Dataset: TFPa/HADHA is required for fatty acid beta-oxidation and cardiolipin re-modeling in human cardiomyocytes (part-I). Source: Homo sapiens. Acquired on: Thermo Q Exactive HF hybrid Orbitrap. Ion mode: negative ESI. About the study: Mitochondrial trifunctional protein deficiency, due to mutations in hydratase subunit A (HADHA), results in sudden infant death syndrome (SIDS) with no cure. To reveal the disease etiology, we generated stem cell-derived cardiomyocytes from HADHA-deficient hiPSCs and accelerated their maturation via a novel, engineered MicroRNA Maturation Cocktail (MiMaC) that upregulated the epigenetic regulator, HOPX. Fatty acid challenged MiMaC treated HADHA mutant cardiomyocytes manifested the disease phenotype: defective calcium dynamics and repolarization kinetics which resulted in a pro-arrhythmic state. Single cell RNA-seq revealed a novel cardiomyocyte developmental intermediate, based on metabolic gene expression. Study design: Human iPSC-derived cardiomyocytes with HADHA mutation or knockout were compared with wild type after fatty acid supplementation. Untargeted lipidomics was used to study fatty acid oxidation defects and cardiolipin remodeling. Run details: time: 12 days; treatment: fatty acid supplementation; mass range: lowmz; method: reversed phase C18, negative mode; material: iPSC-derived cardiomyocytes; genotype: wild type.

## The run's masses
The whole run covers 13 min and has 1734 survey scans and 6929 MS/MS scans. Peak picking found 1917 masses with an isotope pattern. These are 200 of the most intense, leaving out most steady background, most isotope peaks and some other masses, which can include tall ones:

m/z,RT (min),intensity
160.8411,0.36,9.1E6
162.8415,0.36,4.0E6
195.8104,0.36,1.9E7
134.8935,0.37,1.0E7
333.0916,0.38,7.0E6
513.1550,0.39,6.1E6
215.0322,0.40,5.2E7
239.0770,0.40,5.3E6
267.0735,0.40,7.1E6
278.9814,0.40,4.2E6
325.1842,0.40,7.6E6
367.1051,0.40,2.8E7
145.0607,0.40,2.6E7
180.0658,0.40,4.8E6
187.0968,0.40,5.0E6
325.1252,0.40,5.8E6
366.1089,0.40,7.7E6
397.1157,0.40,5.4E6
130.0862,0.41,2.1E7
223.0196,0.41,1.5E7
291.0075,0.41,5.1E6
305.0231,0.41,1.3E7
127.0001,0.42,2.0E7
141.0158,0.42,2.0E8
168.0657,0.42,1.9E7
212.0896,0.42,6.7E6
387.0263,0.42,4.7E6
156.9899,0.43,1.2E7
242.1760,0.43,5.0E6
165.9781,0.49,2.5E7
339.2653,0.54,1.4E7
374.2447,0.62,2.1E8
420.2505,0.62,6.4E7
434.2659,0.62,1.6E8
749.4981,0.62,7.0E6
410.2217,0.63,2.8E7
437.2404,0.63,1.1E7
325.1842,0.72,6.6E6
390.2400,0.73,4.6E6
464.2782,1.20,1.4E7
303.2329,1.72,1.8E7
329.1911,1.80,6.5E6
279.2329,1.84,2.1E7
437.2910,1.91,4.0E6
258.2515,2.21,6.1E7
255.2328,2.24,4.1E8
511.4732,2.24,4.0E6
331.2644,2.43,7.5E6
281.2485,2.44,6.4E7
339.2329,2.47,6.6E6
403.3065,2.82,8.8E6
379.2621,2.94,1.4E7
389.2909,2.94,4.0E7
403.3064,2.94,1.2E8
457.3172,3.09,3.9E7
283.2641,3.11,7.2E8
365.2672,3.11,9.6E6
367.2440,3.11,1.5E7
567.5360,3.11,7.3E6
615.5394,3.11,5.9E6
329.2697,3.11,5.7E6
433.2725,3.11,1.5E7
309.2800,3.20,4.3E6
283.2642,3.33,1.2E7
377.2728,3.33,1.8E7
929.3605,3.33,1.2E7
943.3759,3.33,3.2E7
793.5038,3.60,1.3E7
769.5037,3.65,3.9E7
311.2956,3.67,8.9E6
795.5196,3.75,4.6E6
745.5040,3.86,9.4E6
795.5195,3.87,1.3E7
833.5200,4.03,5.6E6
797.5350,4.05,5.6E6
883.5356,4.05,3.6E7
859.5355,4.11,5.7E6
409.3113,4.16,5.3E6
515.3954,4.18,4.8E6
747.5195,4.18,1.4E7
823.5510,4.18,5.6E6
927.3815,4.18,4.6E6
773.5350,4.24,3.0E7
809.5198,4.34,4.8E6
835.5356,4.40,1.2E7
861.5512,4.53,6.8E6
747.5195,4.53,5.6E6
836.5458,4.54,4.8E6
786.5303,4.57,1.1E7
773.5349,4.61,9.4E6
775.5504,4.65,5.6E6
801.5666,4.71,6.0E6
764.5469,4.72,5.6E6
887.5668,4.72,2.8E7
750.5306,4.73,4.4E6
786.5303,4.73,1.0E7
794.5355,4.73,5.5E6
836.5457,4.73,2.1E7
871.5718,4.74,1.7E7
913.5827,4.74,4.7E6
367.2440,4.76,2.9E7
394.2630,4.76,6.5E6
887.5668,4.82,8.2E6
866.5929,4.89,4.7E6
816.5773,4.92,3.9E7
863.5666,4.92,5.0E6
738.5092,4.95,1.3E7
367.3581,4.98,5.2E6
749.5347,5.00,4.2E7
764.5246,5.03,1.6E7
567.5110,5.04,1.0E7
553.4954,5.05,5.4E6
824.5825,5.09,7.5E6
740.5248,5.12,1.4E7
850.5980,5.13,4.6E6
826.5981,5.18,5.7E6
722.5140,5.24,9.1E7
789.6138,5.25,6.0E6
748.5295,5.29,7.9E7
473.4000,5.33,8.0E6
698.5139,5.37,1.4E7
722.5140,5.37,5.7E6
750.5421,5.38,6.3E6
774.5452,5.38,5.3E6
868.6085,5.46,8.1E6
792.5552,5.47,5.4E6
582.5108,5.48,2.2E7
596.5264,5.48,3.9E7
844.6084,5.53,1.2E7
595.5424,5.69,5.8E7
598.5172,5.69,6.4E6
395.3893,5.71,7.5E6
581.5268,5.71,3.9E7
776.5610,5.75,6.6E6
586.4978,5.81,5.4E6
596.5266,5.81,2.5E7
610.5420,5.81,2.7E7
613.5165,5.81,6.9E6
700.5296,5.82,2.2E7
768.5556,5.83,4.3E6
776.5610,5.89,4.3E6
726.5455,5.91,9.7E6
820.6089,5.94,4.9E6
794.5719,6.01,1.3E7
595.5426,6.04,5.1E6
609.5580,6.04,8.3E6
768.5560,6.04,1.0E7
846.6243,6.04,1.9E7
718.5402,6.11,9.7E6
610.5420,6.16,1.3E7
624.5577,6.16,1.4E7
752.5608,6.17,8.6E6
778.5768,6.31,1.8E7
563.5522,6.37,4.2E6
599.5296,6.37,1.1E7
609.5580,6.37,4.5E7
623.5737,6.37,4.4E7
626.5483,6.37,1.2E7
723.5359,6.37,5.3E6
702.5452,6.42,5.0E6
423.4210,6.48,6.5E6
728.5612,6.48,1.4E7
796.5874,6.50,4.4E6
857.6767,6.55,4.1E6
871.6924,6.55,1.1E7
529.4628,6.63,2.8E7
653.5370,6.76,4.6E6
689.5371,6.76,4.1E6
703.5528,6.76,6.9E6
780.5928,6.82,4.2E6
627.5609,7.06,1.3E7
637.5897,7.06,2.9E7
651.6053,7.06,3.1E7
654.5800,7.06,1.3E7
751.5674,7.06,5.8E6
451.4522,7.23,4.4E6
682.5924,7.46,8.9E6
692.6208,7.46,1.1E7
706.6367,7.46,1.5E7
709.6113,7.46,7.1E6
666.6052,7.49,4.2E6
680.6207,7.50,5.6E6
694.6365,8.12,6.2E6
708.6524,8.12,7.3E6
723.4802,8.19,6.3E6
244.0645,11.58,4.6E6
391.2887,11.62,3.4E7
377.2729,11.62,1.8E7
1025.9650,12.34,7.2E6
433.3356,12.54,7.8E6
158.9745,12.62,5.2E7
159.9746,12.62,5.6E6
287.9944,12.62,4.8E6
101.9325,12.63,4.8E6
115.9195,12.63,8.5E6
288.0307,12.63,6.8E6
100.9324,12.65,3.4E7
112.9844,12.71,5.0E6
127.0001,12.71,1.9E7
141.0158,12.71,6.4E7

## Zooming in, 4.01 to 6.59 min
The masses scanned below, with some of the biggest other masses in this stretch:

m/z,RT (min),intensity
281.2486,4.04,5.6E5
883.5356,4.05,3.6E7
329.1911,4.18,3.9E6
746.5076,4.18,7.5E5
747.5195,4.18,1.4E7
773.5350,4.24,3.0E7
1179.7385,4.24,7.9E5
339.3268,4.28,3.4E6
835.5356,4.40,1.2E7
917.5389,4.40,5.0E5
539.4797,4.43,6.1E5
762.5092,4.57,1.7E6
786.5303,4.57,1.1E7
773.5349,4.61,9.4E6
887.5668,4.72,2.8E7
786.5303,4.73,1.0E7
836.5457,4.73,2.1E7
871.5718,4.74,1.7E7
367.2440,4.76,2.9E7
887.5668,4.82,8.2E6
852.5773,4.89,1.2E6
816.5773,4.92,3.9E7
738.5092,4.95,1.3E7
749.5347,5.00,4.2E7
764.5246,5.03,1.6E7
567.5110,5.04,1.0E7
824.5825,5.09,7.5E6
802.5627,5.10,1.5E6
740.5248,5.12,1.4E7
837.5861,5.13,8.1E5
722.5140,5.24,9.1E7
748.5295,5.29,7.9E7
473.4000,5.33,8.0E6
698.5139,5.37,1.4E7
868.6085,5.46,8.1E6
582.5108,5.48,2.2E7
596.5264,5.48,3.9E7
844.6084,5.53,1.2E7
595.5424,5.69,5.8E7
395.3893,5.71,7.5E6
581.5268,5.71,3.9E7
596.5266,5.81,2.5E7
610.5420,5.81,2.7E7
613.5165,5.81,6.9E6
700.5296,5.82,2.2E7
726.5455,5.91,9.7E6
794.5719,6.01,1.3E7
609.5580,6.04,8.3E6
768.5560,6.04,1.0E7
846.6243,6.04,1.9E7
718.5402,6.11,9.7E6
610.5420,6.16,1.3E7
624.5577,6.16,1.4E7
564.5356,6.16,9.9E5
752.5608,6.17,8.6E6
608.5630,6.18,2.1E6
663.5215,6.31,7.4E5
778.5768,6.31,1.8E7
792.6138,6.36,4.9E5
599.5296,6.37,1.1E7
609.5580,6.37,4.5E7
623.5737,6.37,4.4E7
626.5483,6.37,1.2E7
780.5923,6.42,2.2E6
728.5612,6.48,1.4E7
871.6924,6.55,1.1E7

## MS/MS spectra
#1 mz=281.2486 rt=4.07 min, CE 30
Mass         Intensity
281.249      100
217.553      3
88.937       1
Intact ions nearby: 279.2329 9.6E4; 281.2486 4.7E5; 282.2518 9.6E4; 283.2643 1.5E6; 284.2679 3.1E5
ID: Composition C18H33O2-; not identified further. Possibly formed in the source.

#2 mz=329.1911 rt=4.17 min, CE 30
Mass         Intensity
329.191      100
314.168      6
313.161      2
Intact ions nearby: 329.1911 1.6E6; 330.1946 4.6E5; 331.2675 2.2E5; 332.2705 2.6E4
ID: Likely 2,4-Bis(1-methyl-1-phenylethyl)phenol, CC(C)(c1ccccc1)c1ccc(O)c(C(C)(C)c2ccccc2)c1 (C24H26O, [M-H]-). A better scan would help confirm this. Confidence 0.72.
Possible structures for C24H26O [M-H]- (probability): 2,4-Bis(1-methyl-1-phenylethyl)phenol, CC(C)(c1ccccc1)c1ccc(O)c(C(C)(C)c2ccccc2)c1 0.72; something else 0.28
Annotated peaks: 329.191: C24H25O- (precursor); 314.168: C23H22O-•; 313.161: C23H21O- loss of CH4

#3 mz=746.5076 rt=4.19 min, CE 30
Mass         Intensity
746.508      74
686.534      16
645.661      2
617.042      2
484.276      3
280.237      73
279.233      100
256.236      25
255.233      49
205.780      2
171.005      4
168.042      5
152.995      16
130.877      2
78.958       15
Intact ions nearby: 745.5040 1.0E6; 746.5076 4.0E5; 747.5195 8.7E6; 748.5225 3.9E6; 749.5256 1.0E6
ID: Best ion formula, uncertain: C40H74O10P-.

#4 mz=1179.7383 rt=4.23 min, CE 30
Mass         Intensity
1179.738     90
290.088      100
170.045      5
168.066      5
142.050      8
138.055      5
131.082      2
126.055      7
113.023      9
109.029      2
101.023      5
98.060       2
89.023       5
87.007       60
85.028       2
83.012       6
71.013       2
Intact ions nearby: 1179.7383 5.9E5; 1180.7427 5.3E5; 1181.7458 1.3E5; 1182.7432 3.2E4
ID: Ion C59H107N2O21-, likely [M-H]- of C59H108N2O21; structure open. Confidence 0.92.
Possible structures for C59H108N2O21 [M-H]- (probability): GM3 d18:1/18:0, CCCCCCCCCCCCCC=CC(O)C(COC1OC(CO)C(OC2OC(CO)C(O)C(OC3(C(=O)O)CC(O)C(NC(C)=O)C(C(O)C(O)CO)O3)C2O)C(O)C1O)NC(=O)CCCCCCCCCCCCCCCCC 0.27; GM3 d20:1/16:0, CCCCCCCCCCCCCCCC=CC(O)C(COC1OC(CO)C(OC2OC(CO)C(O)C(OC3(C(=O)O)CC(O)C(NC(C)=O)C(C(O)C(O)CO)O3)C2O)C(O)C1O)NC(=O)CCCCCCCCCCCCCCC 0.13; CCCCCCCCCCCCCCCCC=CC(O)C(COC1OC(CO)C(OC2OC(CO)C(O)C(OC3(C(=O)O)CC(O)C(NC(C)=O)C(C(O)C(O)CO)O3)C2O)C(O)C1O)NC(=O)CCCCCCCCCCCCCC 0.04; CCCCCCCCCCCCCCCCCC=CC(O)C(COC1OC(CO)C(OC2OC(CO)C(O)C(OC3(C(=O)O)CC(O)C(NC(C)=O)C(C(O)C(O)CO)O3)C2O)C(O)C1O)NC(=O)CCCCCCCCCCCCC 0.04; CCCCCCCCCCC=CC(O)C(COC1OC(CO)C(OC2OC(CO)C(O)C(OC3(C(=O)O)CC(O)C(NC(C)=O)C(C(O)C(O)CO)O3)C2O)C(O)C1O)NC(=O)CCCCCCCCCCCCCCCCCCCC 0.03; something else 0.49
Annotated peaks: 1179.738: C59H107N2O21- (precursor); 290.088: C11H16NO8-; 170.045: C7H8NO4-; 168.066: C8H10NO3-; 142.050: C6H8NO3-; 138.055: C7H8NO2-; 126.055: C6H8NO2-

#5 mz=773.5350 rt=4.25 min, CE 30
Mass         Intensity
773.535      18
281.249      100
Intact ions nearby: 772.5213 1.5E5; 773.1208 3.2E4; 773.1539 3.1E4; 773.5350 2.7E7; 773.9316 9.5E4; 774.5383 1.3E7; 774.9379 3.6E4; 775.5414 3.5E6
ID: Ion C42H78O10P-, likely [M-H]- of C42H79O10P; structure open. Confidence 0.76.
Annotated peaks: 773.535: C42H78O10P- (precursor); 281.249: C18H33O2-

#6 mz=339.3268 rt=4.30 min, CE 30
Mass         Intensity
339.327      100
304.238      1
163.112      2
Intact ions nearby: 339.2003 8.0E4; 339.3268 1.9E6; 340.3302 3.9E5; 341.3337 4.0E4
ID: Best ion formula, uncertain: C22H43O2-. Possibly formed in the source.

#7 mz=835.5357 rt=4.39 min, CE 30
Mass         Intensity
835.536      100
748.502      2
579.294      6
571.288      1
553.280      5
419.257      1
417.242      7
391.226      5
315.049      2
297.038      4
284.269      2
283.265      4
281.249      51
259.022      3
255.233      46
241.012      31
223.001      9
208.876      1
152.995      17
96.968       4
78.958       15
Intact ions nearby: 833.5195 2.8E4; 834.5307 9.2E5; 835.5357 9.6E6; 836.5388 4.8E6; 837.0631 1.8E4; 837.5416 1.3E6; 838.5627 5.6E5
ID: Composition C46H77NO10P-; not identified further. Confidence 0.93. Class: Glycerophospholipids. The selected precursor is its M+1 isotope peak.

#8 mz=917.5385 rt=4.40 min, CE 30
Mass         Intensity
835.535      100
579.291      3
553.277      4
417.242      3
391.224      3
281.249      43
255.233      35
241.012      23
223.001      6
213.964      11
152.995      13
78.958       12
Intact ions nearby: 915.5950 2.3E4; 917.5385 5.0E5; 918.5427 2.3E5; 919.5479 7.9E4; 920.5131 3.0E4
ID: A weak lead: PI 37:4, C46H81O13P, [M+HCOO]-. This ion alone may not settle the call. Confidence 0.58.
Annotated peaks: 835.535: C43H80O13P- loss of C4H2O2; 281.249: C18H33O2-; 255.233: C16H31O2-; 241.012: C6H10O8P-; 223.001: C6H8O7P-

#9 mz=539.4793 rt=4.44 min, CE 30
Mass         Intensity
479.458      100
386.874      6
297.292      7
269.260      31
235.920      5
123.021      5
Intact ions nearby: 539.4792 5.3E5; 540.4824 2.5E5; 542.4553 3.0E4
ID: Mass differences fit C2H4O2 to 479.458. Candidate ion formulas, none certain: C32H63N2O4- 0.34.

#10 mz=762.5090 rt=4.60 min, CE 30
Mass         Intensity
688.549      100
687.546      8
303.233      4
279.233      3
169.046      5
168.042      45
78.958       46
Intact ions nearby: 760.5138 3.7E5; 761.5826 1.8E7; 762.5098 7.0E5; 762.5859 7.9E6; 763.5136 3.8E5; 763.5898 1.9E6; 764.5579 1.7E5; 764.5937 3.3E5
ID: Best ion formula, uncertain: C43H73NO8P-. Much of the strong signal is not assigned to this ion. The spectrum may be mixed.

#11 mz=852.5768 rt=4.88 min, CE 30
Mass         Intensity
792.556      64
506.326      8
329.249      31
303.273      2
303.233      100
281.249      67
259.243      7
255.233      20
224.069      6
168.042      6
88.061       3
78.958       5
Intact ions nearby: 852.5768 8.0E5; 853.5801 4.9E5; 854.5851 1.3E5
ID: Level 3: PC 18:1_20:4 | C46H82NO8P | [M+HCOO]-.
Annotated peaks: 792.556: C45H79NO8P- loss of C2H4O2; 506.326: C25H49NO7P-; 329.249: C22H33O2-; 303.233: C20H31O2-; 281.249: C18H33O2-; 259.243: C19H31-; 255.233: C16H31O2-; 224.069: C7H15NO5P-; 168.042: C4H11NO4P-

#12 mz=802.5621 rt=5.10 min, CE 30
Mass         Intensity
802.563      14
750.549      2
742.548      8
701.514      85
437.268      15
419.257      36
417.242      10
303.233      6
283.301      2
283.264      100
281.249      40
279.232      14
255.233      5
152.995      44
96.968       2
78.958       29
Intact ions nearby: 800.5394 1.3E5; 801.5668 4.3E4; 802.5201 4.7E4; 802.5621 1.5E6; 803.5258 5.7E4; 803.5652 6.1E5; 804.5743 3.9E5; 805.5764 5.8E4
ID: Ion C43H81NO10P-, likely [M-H]- of C43H82NO10P; structure open. Confidence 0.95. Class: Glycerophospholipids.
Possible structures for C43H82NO10P [M-H]- (probability): CCCCCCCCC=CCCCCCCCC(=O)OC(COC(=O)CCCCCCCCCCCCCCCCC)COP(=O)(O)OCCNCC(=O)O 0.21; PT(18:0/18:1(9Z)), CCCCCCCCC=CCCCCCCCC(=O)OC(COC(=O)CCCCCCCCCCCCCCCCC)COP(=O)(O)OC(C)C(N)C(=O)O 0.03; something else 0.76
Annotated peaks: 802.563: C43H81NO10P- (precursor); 701.514: C39H74O8P-; 437.268: C21H42O7P-; 419.257: C21H40O6P-; 417.242: C28H33O3-; 303.233: C20H31O2-; 283.264: C18H35O2-; 281.249: C18H33O2-; 279.232: C18H31O2-; 255.233: C16H31O2-; 152.995: C3H6O5P-

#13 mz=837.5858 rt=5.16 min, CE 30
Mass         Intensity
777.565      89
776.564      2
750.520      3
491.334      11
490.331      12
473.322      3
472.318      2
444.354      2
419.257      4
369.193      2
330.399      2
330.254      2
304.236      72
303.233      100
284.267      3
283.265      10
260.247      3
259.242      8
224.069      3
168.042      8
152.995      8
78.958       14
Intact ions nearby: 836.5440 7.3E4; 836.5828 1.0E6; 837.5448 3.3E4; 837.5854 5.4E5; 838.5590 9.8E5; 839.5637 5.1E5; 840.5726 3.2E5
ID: Composition C47H83NO9P-; not identified further. The selected precursor is its M+1 isotope peak.

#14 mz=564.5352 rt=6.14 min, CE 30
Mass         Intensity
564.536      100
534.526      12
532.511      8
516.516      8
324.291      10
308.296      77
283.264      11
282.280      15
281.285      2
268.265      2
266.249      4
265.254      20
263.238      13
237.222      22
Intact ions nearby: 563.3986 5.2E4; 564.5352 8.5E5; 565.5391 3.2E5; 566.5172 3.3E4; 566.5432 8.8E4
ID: Lipid Cer 36:1;O2 (C36H71NO3, [M-H]-), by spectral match. Only the total of carbons and double bonds is known.
Annotated peaks: 564.536: C36H70NO3- (precursor); 534.526: C35H68NO2- loss of CH2O; 532.511: C35H66NO2- loss of CH4O; 324.291: C20H38NO2-; 308.296: C20H38NO-; 283.264: C18H35O2-; 282.280: C18H36NO-; 265.254: C18H33O-; 263.238: C18H31O-; 237.222: C16H29O-

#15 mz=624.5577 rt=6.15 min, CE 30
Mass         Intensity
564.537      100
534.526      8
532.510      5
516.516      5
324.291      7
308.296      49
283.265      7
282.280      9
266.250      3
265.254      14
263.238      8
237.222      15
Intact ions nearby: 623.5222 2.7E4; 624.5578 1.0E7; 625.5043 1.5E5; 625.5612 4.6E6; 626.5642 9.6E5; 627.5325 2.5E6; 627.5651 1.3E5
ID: Appears at about the same time as scan 14, and together they fit one molecule, C36H71NO3, as [M-H]- there and [M+CH3COO]- here. So this ion is probably C38H74NO5-.
Annotated peaks: 564.537: C36H70NO3- loss of C2H4O2; 534.526: C35H68NO2- loss of C3H6O3; 532.510: C35H66NO2- loss of C3H8O3; 516.516: C35H66NO-; 324.291: C20H38NO2-; 308.296: C20H38NO-; 283.265: C18H35O2-; 282.280: C18H36NO-; 265.254: C18H33O-; 263.238: C18H31O-; 237.222: C16H29O-

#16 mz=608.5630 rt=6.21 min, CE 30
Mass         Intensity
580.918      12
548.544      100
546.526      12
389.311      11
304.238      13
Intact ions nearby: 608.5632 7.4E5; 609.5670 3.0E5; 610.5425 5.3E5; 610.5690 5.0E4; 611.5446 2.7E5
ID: Composition C38H74NO4-; not identified further. A better scan would help confirm this.

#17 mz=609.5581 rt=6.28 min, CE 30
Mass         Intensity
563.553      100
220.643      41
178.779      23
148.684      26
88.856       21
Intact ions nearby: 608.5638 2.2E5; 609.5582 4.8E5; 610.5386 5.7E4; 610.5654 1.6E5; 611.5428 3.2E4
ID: Composition C37H73N2O4-; not identified further. A better scan would help confirm this. Much of the strong signal is not assigned to this ion.

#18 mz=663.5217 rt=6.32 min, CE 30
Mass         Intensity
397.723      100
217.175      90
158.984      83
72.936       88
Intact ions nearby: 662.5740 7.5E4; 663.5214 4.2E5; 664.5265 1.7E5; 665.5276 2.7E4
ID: Likely inorganic or metal-containing ion. Confidence 0.65.

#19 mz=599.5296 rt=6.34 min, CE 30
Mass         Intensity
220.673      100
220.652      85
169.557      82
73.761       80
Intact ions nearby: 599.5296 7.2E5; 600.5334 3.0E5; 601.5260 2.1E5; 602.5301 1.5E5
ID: Comes out with scan 17, and the two masses fit one molecule, C36H72N2O2, as [M+HCOO]- there and [M+Cl]- here. So this ion is probably C36H72ClN2O2-.

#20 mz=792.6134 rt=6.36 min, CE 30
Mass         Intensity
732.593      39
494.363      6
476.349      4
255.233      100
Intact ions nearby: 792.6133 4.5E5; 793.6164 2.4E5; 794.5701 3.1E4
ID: A weak lead: PC O-34:0, C42H86NO7P, [M+HCOO]-. Confidence 0.68.
Annotated peaks: 255.233: C16H31O2-

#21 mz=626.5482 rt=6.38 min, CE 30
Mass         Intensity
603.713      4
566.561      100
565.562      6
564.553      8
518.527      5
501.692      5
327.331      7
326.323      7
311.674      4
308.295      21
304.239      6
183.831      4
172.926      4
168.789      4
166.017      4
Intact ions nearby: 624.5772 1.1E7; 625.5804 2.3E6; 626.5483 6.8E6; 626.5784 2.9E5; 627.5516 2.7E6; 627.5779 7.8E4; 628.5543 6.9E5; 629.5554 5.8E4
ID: Appears at about the same time as scan 17, and together they fit one molecule, C36H72N2O2, as [M+HCOO]- there and [M+NO3]- here. Going by this scan only: Likely inorganic or metal-containing ion. Confidence 0.80.

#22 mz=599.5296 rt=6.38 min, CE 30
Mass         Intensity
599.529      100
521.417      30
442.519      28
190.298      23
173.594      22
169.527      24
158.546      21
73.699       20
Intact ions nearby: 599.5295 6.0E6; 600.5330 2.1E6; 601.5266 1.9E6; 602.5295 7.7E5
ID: Elutes with scan 17, and together they fit one molecule, C36H72N2O2, as [M+HCOO]- there and [M+Cl]- here. The ion is then C36H72ClN2O2-.

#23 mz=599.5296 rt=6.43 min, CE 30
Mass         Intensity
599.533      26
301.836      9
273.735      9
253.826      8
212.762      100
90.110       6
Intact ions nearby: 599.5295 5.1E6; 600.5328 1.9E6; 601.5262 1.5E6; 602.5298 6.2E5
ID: Elutes with scan 17, and together they fit one molecule, C36H72N2O2, as [M+HCOO]- there and [M+Cl]- here. Without that clue: Likely inorganic or metal-containing ion. Confidence 0.65.

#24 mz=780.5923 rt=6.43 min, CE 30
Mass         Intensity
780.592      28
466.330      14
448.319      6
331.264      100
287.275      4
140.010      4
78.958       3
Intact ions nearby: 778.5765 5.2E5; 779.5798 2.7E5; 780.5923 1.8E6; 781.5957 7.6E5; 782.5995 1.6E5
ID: Probably PE O-40:4, C45H84NO7P, as [M-H]-. Confidence 0.81.
Annotated peaks: 780.592: C45H83NO7P- (precursor); 466.330: C23H49NO6P-; 448.319: C23H47NO5P-; 331.264: C22H35O2-

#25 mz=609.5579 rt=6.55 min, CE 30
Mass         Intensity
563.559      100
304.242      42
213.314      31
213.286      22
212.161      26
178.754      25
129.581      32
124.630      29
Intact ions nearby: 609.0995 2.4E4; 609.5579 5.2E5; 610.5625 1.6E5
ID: Best ion formula, uncertain: C37H73N2O4-. Much of the strong signal is not assigned to this ion.

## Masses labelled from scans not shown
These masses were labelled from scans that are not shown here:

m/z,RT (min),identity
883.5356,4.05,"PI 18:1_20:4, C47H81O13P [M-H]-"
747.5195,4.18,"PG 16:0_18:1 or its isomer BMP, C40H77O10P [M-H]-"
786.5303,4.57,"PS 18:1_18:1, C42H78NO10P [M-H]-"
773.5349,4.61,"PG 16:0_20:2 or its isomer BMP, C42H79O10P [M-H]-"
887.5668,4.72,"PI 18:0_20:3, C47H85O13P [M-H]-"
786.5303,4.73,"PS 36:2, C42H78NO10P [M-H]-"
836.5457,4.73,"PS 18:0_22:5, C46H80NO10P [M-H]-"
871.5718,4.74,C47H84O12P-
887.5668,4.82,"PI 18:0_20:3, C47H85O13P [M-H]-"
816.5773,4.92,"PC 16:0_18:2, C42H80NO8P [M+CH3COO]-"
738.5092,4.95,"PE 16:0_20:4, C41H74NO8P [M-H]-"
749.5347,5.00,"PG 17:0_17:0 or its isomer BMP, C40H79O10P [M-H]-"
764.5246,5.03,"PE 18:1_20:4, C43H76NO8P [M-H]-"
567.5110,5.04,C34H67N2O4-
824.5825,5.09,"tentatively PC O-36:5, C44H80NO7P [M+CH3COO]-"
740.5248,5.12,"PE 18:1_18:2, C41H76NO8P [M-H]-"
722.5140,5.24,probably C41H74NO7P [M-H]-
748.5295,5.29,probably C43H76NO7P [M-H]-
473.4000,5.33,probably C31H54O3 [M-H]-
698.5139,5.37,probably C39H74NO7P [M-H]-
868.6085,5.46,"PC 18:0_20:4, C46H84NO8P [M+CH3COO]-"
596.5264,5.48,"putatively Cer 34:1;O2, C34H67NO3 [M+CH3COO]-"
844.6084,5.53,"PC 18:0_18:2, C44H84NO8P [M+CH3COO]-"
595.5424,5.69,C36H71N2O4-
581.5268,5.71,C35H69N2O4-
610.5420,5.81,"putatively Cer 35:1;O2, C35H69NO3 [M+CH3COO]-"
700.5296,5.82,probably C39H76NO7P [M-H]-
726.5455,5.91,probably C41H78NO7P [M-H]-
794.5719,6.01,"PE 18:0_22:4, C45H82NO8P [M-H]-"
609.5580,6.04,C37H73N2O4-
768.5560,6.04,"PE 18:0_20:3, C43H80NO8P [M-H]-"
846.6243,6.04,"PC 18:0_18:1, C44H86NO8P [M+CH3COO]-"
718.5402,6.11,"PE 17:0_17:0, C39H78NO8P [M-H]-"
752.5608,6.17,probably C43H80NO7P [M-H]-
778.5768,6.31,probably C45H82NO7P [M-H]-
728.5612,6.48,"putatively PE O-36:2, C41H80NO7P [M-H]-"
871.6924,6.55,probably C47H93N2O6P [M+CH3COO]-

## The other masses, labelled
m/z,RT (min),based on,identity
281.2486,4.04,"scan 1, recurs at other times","probably C18H33O2- (perhaps background, or a peak's tail)"
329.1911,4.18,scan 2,"likely 2,4-Bis(1-methyl-1-phenylethyl)phenol, C24H26O [M-H]-"
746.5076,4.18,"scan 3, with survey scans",probably an isotope peak of 745.5040
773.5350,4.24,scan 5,probably C42H79O10P [M-H]-
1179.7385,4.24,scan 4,probably C59H108N2O21 [M-H]-
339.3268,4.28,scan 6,tentatively C22H43O2-
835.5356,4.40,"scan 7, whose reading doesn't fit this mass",unlabelled
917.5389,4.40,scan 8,"tentatively PI 37:4, C46H81O13P [M+HCOO]-"
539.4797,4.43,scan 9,unlabelled
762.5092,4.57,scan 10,tentatively C43H73NO8P- (the spectrum may be mixed)
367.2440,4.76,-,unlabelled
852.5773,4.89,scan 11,"PC 18:1_20:4, C46H82NO8P [M+HCOO]-"
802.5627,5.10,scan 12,probably C43H82NO10P [M-H]-
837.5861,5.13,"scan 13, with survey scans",probably an isotope peak of 836.5826
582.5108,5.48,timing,probably [M+HCOO]- of the molecule that gives 596.5264 (putatively Cer 34:1;O2)
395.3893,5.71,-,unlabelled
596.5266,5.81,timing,probably [M+HCOO]- of the molecule that gives 610.5420 (putatively Cer 35:1;O2)
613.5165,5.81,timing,probably [M+NO3]- of the molecule that gives 610.5420 (putatively Cer 35:1;O2)
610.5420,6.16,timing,probably [M+HCOO]- of the molecule that gives 564.5356 (putatively Cer 36:1;O2)
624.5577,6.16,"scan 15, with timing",probably [M+CH3COO]- of the molecule that gives 564.5356 (putatively Cer 36:1;O2)
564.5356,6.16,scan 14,"putatively Cer 36:1;O2, C36H71NO3 [M-H]-"
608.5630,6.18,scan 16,probably C38H74NO4-
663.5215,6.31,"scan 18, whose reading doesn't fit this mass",unlabelled
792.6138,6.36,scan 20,"tentatively PC O-34:0, C42H86NO7P [M+HCOO]-"
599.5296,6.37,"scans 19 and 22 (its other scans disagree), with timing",probably [M+Cl]- of the molecule that gives 609.5580 (C36H72N2O2)
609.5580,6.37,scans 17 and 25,"probably C37H73N2O4- (the spectrum may be mixed), which with 623.5737, 599.5296 and 626.5483 fits [M+HCOO]- of C36H72N2O2"
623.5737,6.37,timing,probably [M+CH3COO]- of the molecule that gives 609.5580 (C36H72N2O2)
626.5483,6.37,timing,probably [M+NO3]- of the molecule that gives 609.5580 (C36H72N2O2)
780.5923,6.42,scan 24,"likely PE O-40:4, C45H84NO7P [M-H]-"

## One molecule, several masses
- At 5.48 min, 2 masses probably come from one molecule, putatively Cer 34:1;O2 (C34H67NO3): 596.5264 [M+CH3COO]- and 582.5108 [M+HCOO]-.
- At 5.81 min, 3 masses probably come from one molecule, putatively Cer 35:1;O2 (C35H69NO3): 610.5420 [M+CH3COO]-, 596.5266 [M+HCOO]- and 613.5165 [M+NO3]-.
- At 6.16 min, 3 masses probably come from one molecule, putatively Cer 36:1;O2 (C36H71NO3): 564.5356 [M-H]-, 610.5420 [M+HCOO]- and 624.5577 [M+CH3COO]-.
- At 6.37 min, 4 masses probably come from one molecule, C36H72N2O2: 609.5580 [M+HCOO]-, 623.5737 [M+CH3COO]-, 599.5296 [M+Cl]- and 626.5483 [M+NO3]-.